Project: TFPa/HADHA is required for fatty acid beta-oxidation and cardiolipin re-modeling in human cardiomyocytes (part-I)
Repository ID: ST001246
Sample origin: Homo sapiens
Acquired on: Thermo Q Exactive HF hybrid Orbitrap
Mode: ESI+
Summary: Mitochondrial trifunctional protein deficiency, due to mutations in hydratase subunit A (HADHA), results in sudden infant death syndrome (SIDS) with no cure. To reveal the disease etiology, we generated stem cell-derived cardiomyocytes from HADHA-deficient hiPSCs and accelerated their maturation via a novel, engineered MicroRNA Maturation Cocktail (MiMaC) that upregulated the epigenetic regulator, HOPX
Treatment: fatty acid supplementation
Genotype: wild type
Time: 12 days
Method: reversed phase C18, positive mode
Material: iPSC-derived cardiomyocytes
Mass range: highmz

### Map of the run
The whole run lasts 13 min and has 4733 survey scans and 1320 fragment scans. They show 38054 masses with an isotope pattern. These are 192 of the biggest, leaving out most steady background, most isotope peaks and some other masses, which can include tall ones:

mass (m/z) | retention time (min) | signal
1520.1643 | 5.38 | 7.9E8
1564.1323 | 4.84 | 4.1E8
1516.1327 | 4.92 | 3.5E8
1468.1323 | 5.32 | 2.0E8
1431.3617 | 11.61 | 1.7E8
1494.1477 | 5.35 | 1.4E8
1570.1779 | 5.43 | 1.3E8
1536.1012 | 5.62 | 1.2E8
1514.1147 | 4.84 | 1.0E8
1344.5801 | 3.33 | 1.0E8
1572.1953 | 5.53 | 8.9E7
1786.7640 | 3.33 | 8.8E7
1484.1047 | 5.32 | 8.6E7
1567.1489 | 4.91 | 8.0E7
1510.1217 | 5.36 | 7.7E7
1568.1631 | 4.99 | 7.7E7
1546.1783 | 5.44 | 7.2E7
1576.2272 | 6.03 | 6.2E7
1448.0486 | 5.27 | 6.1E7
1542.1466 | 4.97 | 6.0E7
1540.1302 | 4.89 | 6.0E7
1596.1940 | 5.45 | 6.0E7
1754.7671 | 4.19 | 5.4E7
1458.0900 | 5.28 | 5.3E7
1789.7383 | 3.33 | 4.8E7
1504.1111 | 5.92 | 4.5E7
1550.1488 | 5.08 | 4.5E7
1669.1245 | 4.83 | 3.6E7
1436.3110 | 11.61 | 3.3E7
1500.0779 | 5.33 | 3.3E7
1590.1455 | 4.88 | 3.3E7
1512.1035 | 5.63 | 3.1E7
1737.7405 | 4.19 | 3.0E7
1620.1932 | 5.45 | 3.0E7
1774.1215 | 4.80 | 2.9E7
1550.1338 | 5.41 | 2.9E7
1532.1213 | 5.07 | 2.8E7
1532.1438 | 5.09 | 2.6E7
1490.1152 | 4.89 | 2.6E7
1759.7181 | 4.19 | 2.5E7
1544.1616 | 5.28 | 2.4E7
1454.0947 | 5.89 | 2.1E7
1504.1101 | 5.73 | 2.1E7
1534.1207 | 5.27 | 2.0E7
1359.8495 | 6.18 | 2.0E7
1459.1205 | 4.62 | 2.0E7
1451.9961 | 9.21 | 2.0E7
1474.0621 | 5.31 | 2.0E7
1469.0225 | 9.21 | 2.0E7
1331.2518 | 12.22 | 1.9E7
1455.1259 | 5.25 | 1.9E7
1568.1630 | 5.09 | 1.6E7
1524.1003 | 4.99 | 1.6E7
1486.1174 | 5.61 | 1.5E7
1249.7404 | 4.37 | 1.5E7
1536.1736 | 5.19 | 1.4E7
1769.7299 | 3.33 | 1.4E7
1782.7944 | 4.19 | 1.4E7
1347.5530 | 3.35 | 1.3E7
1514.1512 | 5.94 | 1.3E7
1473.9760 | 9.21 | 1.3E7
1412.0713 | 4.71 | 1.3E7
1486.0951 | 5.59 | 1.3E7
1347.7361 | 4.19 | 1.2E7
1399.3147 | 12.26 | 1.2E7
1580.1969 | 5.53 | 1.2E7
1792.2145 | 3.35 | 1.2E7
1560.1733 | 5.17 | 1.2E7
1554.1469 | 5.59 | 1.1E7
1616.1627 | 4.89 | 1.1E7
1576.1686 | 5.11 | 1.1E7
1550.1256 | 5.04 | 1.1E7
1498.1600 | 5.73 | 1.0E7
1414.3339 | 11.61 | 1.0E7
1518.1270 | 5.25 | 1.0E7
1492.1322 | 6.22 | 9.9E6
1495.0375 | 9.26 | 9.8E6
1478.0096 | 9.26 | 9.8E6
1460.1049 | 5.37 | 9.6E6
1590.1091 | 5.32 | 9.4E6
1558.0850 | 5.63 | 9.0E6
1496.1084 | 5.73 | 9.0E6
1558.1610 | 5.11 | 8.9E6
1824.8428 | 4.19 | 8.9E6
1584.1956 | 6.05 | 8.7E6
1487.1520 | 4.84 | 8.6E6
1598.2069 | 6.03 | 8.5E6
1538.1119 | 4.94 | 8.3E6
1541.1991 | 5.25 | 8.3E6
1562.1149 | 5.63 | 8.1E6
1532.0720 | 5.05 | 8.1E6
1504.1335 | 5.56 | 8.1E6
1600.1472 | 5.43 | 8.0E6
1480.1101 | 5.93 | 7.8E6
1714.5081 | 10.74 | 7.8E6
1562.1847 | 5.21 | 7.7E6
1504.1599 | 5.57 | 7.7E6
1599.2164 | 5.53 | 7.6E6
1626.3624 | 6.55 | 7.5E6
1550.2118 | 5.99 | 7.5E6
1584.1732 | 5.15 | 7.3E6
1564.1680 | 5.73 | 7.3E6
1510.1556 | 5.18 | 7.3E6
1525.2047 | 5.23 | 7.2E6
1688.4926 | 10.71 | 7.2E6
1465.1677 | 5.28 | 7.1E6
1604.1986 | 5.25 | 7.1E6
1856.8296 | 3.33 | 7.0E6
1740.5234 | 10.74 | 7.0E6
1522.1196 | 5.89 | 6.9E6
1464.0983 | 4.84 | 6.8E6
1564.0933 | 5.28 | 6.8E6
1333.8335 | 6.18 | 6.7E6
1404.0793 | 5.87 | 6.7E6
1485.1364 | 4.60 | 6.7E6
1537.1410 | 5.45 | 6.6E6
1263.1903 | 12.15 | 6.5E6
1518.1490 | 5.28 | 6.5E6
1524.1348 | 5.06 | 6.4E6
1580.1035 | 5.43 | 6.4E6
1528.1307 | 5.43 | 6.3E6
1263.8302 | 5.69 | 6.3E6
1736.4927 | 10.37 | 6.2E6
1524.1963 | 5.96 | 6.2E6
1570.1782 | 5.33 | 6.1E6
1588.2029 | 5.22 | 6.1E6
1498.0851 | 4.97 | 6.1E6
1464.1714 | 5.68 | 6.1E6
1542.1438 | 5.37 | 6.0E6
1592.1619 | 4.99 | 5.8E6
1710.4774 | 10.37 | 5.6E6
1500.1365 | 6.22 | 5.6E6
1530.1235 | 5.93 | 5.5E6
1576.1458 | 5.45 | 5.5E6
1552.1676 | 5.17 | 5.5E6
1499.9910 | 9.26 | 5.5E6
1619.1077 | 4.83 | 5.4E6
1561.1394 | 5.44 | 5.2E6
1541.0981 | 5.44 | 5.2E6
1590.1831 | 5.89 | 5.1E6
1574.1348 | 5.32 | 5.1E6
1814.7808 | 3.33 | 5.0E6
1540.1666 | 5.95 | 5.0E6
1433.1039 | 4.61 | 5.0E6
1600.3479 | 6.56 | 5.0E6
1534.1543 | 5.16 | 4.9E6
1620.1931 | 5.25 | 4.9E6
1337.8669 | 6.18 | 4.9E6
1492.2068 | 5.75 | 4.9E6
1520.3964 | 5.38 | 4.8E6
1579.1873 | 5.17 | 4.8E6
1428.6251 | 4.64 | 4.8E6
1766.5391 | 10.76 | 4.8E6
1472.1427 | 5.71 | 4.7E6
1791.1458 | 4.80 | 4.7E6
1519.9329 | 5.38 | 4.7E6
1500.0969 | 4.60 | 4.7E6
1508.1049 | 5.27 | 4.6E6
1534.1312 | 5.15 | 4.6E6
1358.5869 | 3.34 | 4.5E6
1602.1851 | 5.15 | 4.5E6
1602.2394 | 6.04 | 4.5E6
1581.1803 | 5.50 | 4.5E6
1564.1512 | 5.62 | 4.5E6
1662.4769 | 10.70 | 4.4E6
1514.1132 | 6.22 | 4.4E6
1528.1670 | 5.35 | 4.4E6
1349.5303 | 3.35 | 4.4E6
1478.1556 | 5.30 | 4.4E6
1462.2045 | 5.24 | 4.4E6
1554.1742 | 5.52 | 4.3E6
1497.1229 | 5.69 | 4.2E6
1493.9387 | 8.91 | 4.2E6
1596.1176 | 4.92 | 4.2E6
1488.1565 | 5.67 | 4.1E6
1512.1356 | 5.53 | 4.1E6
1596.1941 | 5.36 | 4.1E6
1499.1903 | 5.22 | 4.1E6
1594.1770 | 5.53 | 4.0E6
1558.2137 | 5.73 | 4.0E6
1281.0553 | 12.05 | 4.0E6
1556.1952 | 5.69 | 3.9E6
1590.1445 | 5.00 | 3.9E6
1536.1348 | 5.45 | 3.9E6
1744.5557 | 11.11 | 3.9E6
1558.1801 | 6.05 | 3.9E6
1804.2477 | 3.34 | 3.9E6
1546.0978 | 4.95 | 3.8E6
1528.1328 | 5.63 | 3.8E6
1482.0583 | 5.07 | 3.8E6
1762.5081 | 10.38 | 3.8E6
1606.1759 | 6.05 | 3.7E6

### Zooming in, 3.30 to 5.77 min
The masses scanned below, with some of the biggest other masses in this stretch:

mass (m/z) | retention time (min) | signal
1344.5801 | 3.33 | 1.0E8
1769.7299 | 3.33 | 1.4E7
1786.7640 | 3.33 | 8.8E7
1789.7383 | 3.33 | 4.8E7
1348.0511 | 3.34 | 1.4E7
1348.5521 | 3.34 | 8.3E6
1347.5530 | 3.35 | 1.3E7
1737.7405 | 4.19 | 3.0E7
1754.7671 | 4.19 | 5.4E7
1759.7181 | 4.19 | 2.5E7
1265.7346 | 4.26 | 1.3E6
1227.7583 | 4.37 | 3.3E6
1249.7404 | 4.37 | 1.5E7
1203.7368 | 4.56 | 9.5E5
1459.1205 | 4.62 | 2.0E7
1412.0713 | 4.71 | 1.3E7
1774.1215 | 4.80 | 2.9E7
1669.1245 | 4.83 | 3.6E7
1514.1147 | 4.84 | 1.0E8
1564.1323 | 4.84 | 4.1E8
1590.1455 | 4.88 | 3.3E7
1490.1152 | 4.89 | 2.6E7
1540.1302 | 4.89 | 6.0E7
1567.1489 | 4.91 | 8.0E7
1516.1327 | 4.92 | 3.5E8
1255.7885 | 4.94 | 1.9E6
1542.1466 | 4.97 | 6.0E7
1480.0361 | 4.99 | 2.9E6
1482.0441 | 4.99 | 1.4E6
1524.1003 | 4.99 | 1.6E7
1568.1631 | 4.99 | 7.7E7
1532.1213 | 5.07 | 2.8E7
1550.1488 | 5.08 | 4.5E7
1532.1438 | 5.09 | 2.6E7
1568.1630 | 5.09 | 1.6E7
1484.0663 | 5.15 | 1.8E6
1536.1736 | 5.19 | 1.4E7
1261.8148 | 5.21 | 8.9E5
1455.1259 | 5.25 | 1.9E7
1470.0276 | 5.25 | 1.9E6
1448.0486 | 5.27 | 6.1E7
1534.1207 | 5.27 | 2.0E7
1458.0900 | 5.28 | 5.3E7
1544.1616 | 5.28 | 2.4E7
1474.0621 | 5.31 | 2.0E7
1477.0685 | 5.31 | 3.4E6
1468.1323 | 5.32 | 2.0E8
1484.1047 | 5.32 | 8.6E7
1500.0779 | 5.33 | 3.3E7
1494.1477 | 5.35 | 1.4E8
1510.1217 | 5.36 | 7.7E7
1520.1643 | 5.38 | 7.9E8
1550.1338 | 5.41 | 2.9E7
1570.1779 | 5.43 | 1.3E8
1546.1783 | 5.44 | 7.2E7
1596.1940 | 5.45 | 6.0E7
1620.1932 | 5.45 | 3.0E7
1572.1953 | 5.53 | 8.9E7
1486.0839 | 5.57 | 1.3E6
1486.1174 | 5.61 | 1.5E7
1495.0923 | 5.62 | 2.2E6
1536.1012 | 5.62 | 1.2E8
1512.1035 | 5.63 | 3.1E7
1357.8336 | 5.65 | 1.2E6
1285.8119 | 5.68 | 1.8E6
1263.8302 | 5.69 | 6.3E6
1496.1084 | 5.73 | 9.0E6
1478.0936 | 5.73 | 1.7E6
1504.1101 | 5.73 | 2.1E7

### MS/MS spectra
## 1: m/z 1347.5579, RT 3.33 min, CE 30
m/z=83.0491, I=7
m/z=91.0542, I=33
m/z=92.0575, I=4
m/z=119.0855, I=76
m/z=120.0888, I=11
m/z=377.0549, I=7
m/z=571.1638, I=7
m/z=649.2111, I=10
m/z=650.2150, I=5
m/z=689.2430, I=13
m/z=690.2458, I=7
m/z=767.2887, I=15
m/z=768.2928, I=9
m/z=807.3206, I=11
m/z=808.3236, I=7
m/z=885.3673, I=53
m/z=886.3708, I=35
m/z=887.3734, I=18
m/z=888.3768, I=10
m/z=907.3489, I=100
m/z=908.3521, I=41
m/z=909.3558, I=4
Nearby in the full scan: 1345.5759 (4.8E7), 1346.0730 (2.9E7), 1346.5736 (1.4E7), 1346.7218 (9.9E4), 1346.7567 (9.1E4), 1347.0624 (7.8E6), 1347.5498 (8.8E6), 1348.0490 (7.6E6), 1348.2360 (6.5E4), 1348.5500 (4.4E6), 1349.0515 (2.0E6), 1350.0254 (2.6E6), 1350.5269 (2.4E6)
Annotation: Reads as multiply charged ion. Another ion of the same compound would help confirm this. Confidence 0.90. The spectrum may be mixed.

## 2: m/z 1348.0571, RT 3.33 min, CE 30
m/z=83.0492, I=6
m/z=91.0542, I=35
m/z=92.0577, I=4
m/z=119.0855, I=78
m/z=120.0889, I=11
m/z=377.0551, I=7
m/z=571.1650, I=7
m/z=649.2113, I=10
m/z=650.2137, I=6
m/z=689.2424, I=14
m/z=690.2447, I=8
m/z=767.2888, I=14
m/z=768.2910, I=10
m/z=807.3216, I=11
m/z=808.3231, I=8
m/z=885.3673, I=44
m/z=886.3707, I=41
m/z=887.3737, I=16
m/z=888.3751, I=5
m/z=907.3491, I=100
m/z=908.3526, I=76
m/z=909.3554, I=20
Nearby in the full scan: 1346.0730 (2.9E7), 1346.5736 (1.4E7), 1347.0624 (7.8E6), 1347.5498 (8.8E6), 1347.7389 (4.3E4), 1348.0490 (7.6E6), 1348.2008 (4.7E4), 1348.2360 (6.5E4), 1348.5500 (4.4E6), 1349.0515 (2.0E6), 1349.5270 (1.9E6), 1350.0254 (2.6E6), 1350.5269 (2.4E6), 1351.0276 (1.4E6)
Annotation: Low-mass fragments fit 119.0855 C9H11+, 91.0542 C7H7+, 83.0492 C5H7O+. No formula scored well. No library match.

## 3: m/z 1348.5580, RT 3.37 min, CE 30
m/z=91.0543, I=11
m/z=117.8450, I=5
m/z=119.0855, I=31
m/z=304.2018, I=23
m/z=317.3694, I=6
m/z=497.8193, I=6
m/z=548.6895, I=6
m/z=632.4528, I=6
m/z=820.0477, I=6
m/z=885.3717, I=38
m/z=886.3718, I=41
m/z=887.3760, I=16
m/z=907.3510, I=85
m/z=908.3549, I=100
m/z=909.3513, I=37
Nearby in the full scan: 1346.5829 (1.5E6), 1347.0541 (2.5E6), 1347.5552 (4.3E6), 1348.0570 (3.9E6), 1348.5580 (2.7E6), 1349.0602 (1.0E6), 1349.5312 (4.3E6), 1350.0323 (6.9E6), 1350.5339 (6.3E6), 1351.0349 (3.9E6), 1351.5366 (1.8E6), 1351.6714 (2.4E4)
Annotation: Low-mass fragments fit 119.0855 C9H11+, 91.0543 C7H7+. No formula scored well. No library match.

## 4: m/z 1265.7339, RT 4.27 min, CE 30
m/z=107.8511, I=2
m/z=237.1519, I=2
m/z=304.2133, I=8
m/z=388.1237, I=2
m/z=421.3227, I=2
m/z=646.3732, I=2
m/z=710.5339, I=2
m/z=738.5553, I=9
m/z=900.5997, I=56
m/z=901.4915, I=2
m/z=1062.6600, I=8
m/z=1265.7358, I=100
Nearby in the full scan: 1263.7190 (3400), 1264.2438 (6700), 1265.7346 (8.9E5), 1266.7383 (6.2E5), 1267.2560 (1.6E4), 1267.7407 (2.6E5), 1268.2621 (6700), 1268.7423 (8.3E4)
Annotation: Ion formula probably C60H110N2NaO24+. Confidence 0.71.

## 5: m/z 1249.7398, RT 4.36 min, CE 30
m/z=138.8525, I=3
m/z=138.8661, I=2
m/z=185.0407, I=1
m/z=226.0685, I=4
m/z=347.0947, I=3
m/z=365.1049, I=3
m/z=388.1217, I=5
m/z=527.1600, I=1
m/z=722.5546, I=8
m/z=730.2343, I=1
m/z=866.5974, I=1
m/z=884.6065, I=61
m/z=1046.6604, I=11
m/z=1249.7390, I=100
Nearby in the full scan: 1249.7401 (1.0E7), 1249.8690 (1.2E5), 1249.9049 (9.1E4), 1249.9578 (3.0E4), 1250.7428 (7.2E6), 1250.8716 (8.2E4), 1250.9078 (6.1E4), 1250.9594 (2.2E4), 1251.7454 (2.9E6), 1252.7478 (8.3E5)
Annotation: Tentatively CCCCCCCCCCCCCC=CC(O)C(COC1OC(CO)C(OC2OC(CO)C(OC3OC(CO)C(O)C(O)C3NC(C)=O)C(OC3OC(CO)C(O)C(O)C3O)C2O)C(O)C1O)NC(=O)CCCCCCCCCCCCCCC or a related isomer (C60H110N2O23, [M+Na]+). Confidence 0.52. Class: Sphingolipids.
Assigned peaks: 226.0685: C8H13NNaO5+; 388.1217: C14H23NNaO10+; 1046.6604: C52H97NNaO18+; 1249.7390: precursor

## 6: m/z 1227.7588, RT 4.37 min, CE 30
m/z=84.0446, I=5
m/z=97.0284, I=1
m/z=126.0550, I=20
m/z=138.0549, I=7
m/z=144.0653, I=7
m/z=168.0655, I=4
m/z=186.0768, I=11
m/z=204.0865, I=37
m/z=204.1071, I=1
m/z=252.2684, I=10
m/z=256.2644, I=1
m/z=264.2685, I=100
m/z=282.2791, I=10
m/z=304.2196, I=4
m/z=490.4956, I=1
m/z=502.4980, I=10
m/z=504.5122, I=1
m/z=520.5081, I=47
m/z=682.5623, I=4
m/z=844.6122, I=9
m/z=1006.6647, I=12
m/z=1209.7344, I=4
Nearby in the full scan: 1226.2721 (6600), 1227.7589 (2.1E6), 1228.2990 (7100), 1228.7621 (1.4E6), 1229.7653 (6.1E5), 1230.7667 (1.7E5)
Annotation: Comes out with scan 5, and the two masses fit one molecule, C60H110N2O23, as [M+Na]+ there and [M+H]+ here. So this ion is probably C60H111N2O23+.
Assigned peaks: 84.0446: C4H6NO+; 126.0550: C6H8NO2+; 138.0549: C7H8NO2+; 144.0653: C6H10NO3+; 186.0768: C8H12NO4+; 204.0865: C8H14NO5+; 252.2684: C17H34N+; 264.2685: C18H34N+; 282.2791: C18H36NO+; 502.4980: C34H64NO+; 844.6122: C46H86NO12+; 1006.6647: C52H96NO17+
Structure candidates for C60H110N2O23 [M+H]+, most likely first: Gb4Cer d18:1/16:0, CCCCCCCCCCCCCC=CC(O)C(COC1OC(CO)C(OC2OC(CO)C(OC3OC(CO)C(O)C(OC4OC(CO)C(O)C(O)C4NC(C)=O)C3O)C(O)C2O)C(O)C1O)NC(=O)CCCCCCCCCCCCCCC 0.22; iGb4Cer d18:1/16:0, CCCCCCCCCCCCCC=CC(O)C(COC1OC(CO)C(OC2OC(CO)C(O)C(OC3OC(CO)C(O)C(OC4OC(CO)C(O)C(O)C4NC(C)=O)C3O)C2O)C(O)C1O)NC(=O)CCCCCCCCCCCCCCC 0.04; CCCCCCCCCCCCCC=CC(O)C(COC1OC(CO)C(OC2OC(CO)C(OC3OC(CO)C(O)C(O)C3NC(C)=O)C(OC3OC(CO)C(O)C(O)C3O)C2O)C(O)C1O)NC(=O)CCCCCCCCCCCCCCC 0.04; CCCCCCCCCCCCCC=CC(O)C(COC1OC(CO)C(OC2OC(COC3OC(CO)C(O)C(O)C3NC(C)=O)C(O)C(OC3OC(CO)C(O)C(O)C3O)C2O)C(O)C1O)NC(=O)CCCCCCCCCCCCCCC 0.04; not listed 0.66

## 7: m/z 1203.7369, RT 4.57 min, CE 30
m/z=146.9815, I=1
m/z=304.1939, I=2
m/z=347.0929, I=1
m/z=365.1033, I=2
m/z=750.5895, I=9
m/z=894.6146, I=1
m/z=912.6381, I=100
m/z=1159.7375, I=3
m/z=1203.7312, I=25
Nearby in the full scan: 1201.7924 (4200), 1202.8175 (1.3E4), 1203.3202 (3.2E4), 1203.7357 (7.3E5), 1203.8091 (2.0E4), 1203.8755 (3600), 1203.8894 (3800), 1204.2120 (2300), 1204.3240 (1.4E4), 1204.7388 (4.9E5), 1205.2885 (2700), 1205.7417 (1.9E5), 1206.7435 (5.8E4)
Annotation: C59H108N2NaO21+; most likely C59H108N2O21 as [M+Na]+. No structure assigned. Confidence 0.71.
Assigned peaks: 750.5895: C44H80NO8+; 1203.7312: precursor

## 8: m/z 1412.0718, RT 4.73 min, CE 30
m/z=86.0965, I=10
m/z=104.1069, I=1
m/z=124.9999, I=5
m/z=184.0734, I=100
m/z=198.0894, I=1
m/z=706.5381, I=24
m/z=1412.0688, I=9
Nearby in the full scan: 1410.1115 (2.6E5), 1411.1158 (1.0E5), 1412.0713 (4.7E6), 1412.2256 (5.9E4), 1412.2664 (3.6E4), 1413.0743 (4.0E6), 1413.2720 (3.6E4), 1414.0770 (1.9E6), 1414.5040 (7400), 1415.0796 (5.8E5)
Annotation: Ion formula probably C76H153N2O16P2+. Confidence 0.51.
Assigned peaks: 86.0965: C5H12N+; 124.9999: C2H6O4P+; 184.0734: C5H15NO4P+; 1412.0688: precursor

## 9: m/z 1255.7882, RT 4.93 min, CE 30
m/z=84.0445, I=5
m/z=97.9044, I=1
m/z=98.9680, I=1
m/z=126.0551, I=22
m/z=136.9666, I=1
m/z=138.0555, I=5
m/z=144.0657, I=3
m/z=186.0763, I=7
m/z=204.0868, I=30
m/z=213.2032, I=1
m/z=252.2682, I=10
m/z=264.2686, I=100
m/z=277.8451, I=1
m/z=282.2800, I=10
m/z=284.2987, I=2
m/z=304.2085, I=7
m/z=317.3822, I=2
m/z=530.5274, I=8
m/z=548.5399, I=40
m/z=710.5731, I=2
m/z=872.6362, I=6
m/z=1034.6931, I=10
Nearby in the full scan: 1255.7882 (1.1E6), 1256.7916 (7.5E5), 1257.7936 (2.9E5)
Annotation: Tentatively GA1 d18:1/18:0, CCCCCCCCCCCCCC=CC(O)C(COC1OC(CO)C(OC2OC(CO)C(OC3OC(CO)C(O)C(OC4OC(CO)C(O)C(O)C4O)C3NC(C)=O)C(O)C2O)C(O)C1O)NC(=O)CCCCCCCCCCCCCCCCC or a related isomer (C62H114N2O23, [M+H]+). Confidence 0.53. Class: Sphingolipids.
Assigned peaks: 84.0445: C4H6NO+; 126.0551: C6H8NO2+; 138.0555: C7H8NO2+; 186.0763: C8H12NO4+; 204.0868: C8H14NO5+; 252.2682: C17H34N+; 264.2686: C18H34N+; 282.2800: C18H36NO+

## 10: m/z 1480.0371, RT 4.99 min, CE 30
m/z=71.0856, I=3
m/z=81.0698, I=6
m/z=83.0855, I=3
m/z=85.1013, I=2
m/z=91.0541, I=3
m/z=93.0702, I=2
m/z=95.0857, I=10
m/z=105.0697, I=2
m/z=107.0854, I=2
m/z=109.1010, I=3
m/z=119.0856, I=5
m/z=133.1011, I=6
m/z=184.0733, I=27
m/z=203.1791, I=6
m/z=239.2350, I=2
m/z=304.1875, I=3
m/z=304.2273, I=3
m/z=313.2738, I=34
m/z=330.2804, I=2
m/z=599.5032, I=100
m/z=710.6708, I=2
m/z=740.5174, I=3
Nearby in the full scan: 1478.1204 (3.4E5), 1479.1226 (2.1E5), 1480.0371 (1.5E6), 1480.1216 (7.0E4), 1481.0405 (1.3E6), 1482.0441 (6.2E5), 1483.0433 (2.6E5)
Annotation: Low-mass fragments fit 133.1011 C10H13+, 95.0857 C7H11+, 81.0698 C6H9+. No formula scored well. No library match.

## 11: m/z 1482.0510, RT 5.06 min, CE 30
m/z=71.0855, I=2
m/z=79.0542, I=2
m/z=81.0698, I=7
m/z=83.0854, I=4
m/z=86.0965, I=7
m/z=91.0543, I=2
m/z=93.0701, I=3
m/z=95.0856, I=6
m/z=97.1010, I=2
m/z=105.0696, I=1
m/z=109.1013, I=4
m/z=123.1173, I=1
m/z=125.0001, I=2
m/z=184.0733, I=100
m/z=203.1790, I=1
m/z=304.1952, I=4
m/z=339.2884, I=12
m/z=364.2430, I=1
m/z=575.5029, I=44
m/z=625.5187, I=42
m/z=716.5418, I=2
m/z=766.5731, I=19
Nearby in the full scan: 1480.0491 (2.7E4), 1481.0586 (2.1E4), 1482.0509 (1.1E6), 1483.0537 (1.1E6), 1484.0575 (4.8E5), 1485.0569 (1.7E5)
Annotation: Low-mass fragments fit 95.0856 C7H11+, 86.0965 C5H12N+, 81.0698 C6H9+. No formula scored well. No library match.

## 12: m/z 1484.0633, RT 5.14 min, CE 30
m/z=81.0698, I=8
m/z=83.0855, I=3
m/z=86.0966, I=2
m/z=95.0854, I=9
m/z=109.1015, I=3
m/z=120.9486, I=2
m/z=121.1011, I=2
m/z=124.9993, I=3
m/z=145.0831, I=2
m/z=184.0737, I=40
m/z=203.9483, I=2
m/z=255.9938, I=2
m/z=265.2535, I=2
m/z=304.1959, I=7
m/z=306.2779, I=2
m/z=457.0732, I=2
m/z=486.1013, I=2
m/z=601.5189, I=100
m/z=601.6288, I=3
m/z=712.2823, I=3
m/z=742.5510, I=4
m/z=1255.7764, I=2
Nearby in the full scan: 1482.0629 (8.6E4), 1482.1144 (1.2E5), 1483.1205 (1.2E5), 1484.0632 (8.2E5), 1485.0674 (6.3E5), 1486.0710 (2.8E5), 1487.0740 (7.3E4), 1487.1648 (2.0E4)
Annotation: Low-mass fragments fit 95.0854 C7H11+, 81.0698 C6H9+. No formula scored well. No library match.

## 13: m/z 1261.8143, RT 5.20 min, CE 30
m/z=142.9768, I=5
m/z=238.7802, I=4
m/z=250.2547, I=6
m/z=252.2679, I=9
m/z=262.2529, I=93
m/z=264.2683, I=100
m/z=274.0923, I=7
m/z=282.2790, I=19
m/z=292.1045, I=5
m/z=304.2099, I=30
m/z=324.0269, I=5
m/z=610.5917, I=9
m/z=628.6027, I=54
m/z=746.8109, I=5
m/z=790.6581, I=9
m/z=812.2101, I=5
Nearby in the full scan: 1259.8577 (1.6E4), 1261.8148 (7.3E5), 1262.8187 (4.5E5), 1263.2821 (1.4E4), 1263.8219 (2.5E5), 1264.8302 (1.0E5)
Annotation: Tentatively CCCCCCCCCC=CC(O)C(COC1OC(CO)C(OC2OC(CO)C(O)C(OC3(C(=O)O)CC(O)C(NC(C)=O)C(C(O)C(O)CO)O3)C2O)C(O)C1O)NC(=O)CCCCCCCCCCCC=CCC=CCCCCCCCCCCC or a related isomer (C65H116N2O21, [M+H]+). Confidence 0.52. Class: Sphingolipids.
Assigned peaks: 252.2679: C17H34N+; 262.2529: C18H32N+; 264.2683: C18H34N+; 274.0923: C11H16NO7+; 282.2790: C18H36NO+; 746.8109: C51H104NO+

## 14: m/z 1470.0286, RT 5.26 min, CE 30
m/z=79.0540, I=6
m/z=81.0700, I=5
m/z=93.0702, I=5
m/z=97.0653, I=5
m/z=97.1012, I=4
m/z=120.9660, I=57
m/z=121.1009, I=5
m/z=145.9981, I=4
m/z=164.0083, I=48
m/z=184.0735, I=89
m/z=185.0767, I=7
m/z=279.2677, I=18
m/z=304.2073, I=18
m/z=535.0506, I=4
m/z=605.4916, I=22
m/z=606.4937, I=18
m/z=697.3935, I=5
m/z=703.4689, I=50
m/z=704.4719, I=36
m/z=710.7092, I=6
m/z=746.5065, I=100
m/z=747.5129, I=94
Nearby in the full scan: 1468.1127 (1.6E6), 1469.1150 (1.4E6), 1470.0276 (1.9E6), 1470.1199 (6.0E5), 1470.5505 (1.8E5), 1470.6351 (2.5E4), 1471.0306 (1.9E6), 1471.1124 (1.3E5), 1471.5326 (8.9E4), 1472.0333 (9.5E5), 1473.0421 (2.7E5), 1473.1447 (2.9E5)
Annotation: Low-mass fragments fit 81.0700 C6H9+, 79.0540 C6H7+. No formula scored well. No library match.

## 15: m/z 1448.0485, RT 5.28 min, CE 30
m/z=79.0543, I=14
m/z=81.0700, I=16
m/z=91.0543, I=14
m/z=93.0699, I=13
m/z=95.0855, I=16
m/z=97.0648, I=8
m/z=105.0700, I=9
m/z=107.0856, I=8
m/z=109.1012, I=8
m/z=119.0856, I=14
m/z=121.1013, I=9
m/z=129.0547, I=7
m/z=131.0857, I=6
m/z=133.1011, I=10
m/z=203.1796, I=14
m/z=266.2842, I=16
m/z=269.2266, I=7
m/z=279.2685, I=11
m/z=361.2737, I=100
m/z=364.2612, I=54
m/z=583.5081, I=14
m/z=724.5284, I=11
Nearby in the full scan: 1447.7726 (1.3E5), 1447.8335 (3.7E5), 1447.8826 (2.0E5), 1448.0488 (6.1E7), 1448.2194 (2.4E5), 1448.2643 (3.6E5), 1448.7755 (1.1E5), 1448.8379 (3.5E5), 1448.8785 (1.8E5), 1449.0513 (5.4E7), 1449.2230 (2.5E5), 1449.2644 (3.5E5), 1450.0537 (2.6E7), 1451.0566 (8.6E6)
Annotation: Low-mass fragments fit 133.1011 C10H13+, 131.0857 C10H11+, 129.0547 C6H9O3+, 121.1013 C9H13+, 119.0856 C9H11+, 109.1012 C8H13+, 107.0856 C8H11+, 105.0700 C8H9+, 97.0648 C6H9O+, 95.0855 C7H11+, 93.0699 C7H9+, 91.0543 C7H7+, 81.0700 C6H9+, 79.0543 C6H7+. No formula scored well. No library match.

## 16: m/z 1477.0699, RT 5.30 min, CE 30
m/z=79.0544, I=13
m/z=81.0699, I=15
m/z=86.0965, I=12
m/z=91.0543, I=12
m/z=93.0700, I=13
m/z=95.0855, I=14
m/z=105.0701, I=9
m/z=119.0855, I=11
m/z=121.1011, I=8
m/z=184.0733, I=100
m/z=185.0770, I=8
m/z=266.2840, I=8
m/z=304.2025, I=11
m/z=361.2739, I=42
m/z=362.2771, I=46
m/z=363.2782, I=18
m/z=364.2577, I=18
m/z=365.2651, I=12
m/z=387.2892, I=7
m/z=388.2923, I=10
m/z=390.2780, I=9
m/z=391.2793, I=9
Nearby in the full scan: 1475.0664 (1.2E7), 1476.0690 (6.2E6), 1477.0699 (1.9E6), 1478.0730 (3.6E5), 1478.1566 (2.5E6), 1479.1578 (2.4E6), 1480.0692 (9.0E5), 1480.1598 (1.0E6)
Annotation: Low-mass fragments fit 121.1011 C9H13+, 119.0855 C9H11+, 105.0701 C8H9+, 95.0855 C7H11+, 93.0700 C7H9+, 91.0543 C7H7+, 86.0965 C5H12N+, 81.0699 C6H9+, 79.0544 C6H7+. No formula scored well. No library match.

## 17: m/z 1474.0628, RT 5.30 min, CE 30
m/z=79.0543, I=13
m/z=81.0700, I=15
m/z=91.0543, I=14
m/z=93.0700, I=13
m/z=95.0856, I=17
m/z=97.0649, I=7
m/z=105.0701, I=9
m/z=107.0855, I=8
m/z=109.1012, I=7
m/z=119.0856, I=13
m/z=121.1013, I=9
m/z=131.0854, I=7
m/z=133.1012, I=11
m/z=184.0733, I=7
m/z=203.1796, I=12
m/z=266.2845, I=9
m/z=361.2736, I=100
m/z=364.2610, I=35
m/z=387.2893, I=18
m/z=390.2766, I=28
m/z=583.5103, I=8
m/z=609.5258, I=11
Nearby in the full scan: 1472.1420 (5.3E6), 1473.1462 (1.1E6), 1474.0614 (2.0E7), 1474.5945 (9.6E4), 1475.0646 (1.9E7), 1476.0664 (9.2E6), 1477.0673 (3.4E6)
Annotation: Low-mass fragments fit 133.1012 C10H13+, 131.0854 C10H11+, 121.1013 C9H13+, 119.0856 C9H11+, 109.1012 C8H13+, 107.0855 C8H11+, 105.0701 C8H9+, 97.0649 C6H9O+, 95.0856 C7H11+, 93.0700 C7H9+, 91.0543 C7H7+, 81.0700 C6H9+, 79.0543 C6H7+. No formula scored well. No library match.

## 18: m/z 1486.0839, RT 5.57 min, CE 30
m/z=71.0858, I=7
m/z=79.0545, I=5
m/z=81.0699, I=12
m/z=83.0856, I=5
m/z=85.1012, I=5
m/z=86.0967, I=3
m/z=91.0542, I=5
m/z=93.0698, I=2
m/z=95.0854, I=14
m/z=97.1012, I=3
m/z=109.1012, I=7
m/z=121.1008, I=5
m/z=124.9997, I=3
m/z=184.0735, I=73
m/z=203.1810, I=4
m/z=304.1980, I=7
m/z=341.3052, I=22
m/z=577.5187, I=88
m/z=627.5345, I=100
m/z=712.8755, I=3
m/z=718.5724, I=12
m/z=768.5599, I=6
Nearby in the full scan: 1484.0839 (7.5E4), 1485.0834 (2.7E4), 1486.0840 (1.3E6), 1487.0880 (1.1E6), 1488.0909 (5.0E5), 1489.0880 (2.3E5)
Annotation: Low-mass fragments fit 109.1012 C8H13+, 95.0854 C7H11+, 85.1012 C6H13+, 83.0856 C6H11+, 81.0699 C6H9+, 71.0858 C5H11+. No formula scored well. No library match.

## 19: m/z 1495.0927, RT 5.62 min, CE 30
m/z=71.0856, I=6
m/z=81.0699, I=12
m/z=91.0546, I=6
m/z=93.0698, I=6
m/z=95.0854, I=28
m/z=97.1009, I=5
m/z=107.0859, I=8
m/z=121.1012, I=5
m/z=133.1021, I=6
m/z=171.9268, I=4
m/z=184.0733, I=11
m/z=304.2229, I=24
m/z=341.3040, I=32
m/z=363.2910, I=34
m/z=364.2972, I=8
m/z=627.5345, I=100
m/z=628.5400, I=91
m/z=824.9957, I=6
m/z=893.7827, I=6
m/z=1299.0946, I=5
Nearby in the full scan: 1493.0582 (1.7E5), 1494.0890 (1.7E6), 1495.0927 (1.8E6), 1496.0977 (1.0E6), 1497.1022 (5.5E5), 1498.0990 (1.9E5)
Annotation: Low-mass fragments fit 107.0859 C8H11+, 97.1009 C7H13+, 95.0854 C7H11+, 93.0698 C7H9+, 91.0546 C7H7+, 81.0699 C6H9+, 71.0856 C5H11+. No formula scored well. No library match.

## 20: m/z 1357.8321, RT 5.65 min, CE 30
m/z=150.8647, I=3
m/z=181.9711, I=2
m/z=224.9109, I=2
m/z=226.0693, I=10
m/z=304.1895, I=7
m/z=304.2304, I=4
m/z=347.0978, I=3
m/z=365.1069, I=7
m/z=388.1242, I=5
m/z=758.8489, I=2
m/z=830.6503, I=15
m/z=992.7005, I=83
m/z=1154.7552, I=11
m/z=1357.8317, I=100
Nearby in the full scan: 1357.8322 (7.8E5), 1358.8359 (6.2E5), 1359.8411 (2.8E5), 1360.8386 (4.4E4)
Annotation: Ion formula probably C68H122N2NaO23+. Confidence 0.62.
Assigned peaks: 226.0693: C8H13NNaO5+; 347.0978: C14H19O10+; 388.1242: C16H22NO10+; 1357.8317: precursor

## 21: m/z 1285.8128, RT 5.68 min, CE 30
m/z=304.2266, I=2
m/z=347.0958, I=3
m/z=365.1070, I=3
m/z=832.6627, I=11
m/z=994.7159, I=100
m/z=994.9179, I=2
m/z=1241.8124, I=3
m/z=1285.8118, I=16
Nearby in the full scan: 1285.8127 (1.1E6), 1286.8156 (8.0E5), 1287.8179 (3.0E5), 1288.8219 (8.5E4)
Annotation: C65H118N2NaO21+; most likely C65H118N2O21 as [M+Na]+. No structure assigned. Confidence 0.85. Class: Sphingolipids.
Structure candidates for C65H118N2O21 [M+Na]+, most likely first: GM3 d18:1/24:1, CCCCCCCCC=CCCCCCCCCCCCCCC(=O)NC(COC1OC(CO)C(OC2OC(CO)C(O)C(OC3(C(=O)O)CC(O)C(NC(C)=O)C(C(O)C(O)CO)O3)C2O)C(O)C1O)C(O)C=CCCCCCCCCCCCCC 0.19; CCCCCC=CC=CCCCCCCCCCCCCC(=O)NC(COC1OC(CO)C(OC2OC(CO)C(O)C(OC3(C(=O)O)CC(O)C(NC(C)=O)C(C(O)C(O)CO)O3)C2O)C(O)C1O)C(O)CCCCCCCCCCCCCCCCC 0.06; CCCCCCC=CCCCCCCCCCC(=O)NC(COC1OC(CO)C(OC2OC(CO)C(O)C(OC3(C(=O)O)CC(O)C(NC(C)=O)C(C(O)C(O)CO)O3)C2O)C(O)C1O)C(O)C=CCCCCCCCCCCCCCCCCCCC 0.05; not listed 0.70

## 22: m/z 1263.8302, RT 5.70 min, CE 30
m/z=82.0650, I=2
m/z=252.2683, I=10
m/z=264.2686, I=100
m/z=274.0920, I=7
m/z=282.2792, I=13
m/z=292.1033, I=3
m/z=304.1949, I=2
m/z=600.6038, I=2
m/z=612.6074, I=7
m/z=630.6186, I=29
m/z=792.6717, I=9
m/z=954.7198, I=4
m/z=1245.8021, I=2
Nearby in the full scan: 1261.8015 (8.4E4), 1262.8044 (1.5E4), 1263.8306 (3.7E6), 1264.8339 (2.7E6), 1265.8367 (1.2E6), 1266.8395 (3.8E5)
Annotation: Appears at about the same time as scan 21, and the two masses fit one molecule, C65H118N2O21, as [M+Na]+ there and [M+H]+ here. Tentatively GM3 d18:1/24:1, CCCCCCCCC=CCCCCCCCCCCCCCC(=O)NC(COC1OC(CO)C(OC2OC(CO)C(O)C(OC3(C(=O)O)CC(O)C(NC(C)=O)C(C(O)C(O)CO)O3)C2O)C(O)C1O)C(O)C=CCCCCCCCCCCCCC or a related isomer (C65H118N2O21, [M+H]+). Confidence 0.52. Class: Sphingolipids.
Assigned peaks: 252.2683: C17H34N+; 264.2686: C18H34N+; 274.0920: C11H16NO7+; 282.2792: C18H36NO+; 792.6717: C48H90NO7+

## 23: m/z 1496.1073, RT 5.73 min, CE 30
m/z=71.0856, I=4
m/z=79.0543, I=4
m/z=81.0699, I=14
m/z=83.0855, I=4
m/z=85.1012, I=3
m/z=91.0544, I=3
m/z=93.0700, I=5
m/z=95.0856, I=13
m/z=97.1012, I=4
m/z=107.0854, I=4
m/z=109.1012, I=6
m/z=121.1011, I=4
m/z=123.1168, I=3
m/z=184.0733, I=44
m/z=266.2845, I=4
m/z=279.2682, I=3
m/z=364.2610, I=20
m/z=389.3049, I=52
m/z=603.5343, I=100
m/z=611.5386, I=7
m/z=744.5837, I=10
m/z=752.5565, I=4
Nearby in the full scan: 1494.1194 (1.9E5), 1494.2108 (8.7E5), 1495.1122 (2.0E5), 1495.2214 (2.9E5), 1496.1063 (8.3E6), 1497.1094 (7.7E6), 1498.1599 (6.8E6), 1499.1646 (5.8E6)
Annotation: Low-mass fragments fit 109.1012 C8H13+, 95.0856 C7H11+, 93.0700 C7H9+, 81.0699 C6H9+. No formula scored well. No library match.

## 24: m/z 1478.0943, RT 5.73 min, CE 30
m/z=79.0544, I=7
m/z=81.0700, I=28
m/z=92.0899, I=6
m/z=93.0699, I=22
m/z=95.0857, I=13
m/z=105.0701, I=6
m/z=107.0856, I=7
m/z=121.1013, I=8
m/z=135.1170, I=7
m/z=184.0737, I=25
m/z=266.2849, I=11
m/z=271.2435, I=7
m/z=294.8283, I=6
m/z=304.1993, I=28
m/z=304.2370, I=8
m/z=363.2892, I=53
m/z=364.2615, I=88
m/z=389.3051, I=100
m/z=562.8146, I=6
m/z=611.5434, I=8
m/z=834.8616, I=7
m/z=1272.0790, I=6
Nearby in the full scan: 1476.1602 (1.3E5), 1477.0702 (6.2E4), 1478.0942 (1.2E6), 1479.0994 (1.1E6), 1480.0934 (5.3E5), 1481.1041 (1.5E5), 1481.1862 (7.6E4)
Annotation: Low-mass fragments fit 135.1170 C10H15+, 121.1013 C9H13+, 107.0856 C8H11+, 105.0701 C8H9+, 95.0857 C7H11+, 93.0699 C7H9+, 81.0700 C6H9+, 79.0544 C6H7+. No formula scored well. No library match.

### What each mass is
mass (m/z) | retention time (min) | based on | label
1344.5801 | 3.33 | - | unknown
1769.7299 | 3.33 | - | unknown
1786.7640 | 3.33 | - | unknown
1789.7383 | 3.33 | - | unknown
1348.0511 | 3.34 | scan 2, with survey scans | probably an isotope peak of 1347.5530
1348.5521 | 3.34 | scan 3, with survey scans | probably an isotope peak of 1347.5530
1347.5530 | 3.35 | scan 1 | probably a multiply charged ion
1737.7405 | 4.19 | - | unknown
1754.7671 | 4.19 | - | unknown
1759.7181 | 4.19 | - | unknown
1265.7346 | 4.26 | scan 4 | tentatively C60H110N2NaO24+
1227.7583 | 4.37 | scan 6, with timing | probably [M+H]+ of the molecule that gives 1249.7404 (C60H110N2O23)
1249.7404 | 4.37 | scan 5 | tentatively CCCCCCCCCCCCCC=CC(O)C(COC1OC(CO)C(OC2OC(CO)C(OC3OC(CO)C(O)C(O)C3NC(C)=O)C(OC3OC(CO)C(O)C(O)C3O)C2O)C(O)C1O)NC(=O)CCCCCCCCCCCCCCC or an isomer, C60H110N2O23 [M+Na]+
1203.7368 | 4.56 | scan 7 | probably C59H108N2O21 [M+Na]+
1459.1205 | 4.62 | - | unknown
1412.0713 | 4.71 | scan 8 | tentatively C76H153N2O16P2+
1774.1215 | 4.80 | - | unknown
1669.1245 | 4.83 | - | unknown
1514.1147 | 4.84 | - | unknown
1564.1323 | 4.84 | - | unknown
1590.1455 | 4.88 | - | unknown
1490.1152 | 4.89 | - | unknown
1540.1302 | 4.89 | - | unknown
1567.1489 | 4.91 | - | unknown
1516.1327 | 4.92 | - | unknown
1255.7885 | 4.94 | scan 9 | tentatively GA1 d18:1/18:0 or an isomer, C62H114N2O23 [M+H]+
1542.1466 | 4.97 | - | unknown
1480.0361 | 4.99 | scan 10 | unknown
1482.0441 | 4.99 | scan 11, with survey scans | probably an isotope peak of 1480.0361
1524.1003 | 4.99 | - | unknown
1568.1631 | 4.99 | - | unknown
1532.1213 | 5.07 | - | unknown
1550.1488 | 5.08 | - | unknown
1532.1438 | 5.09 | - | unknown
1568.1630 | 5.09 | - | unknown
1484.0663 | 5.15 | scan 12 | unknown
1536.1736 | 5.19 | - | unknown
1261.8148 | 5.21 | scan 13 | tentatively CCCCCCCCCC=CC(O)C(COC1OC(CO)C(OC2OC(CO)C(O)C(OC3(C(=O)O)CC(O)C(NC(C)=O)C(C(O)C(O)CO)O3)C2O)C(O)C1O)NC(=O)CCCCCCCCCCCC=CCC=CCCCCCCCCCCC or an isomer, C65H116N2O21 [M+H]+
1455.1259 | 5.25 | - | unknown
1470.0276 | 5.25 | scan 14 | unknown
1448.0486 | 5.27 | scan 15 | unknown
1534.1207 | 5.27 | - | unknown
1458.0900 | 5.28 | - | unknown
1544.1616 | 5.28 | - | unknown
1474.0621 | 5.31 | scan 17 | unknown
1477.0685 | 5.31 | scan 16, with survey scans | probably an isotope peak of 1474.0621
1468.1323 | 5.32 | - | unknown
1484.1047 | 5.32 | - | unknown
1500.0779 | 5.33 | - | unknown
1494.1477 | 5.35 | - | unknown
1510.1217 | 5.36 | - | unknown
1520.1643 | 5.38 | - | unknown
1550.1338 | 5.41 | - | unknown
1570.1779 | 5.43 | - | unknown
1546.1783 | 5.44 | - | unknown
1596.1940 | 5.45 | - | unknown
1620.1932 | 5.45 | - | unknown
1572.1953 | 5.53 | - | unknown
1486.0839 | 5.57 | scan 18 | unknown
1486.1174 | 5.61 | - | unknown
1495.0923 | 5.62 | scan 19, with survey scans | probably an isotope peak of 1494.0878
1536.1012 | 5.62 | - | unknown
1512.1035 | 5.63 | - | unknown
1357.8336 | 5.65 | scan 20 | tentatively C68H122N2NaO23+
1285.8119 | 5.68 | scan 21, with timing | probably [M+Na]+ of the molecule that gives 1263.8302 (tentatively GM3 d18:1/24:1 or an isomer)
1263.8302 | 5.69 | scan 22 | tentatively GM3 d18:1/24:1 or an isomer, C65H118N2O21 [M+H]+
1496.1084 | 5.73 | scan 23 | unknown
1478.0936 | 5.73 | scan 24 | unknown
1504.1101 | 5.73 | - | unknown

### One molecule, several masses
- At 4.37 min, 2 masses probably come from one molecule, tentatively CCCCCCCCCCCCCC=CC(O)C(COC1OC(CO)C(OC2OC(CO)C(OC3OC(CO)C(O)C(O)C3NC(C)=O)C(OC3OC(CO)C(O)C(O)C3O)C2O)C(O)C1O)NC(=O)CCCCCCCCCCCCCCC or an isomer (C60H110N2O23): 1249.7404 [M+Na]+ and 1227.7583 [M+H]+.
- At 5.69 min, 2 masses probably come from one molecule, tentatively GM3 d18:1/24:1 or an isomer (C65H118N2O21): 1263.8302 [M+H]+ and 1285.8119 [M+Na]+.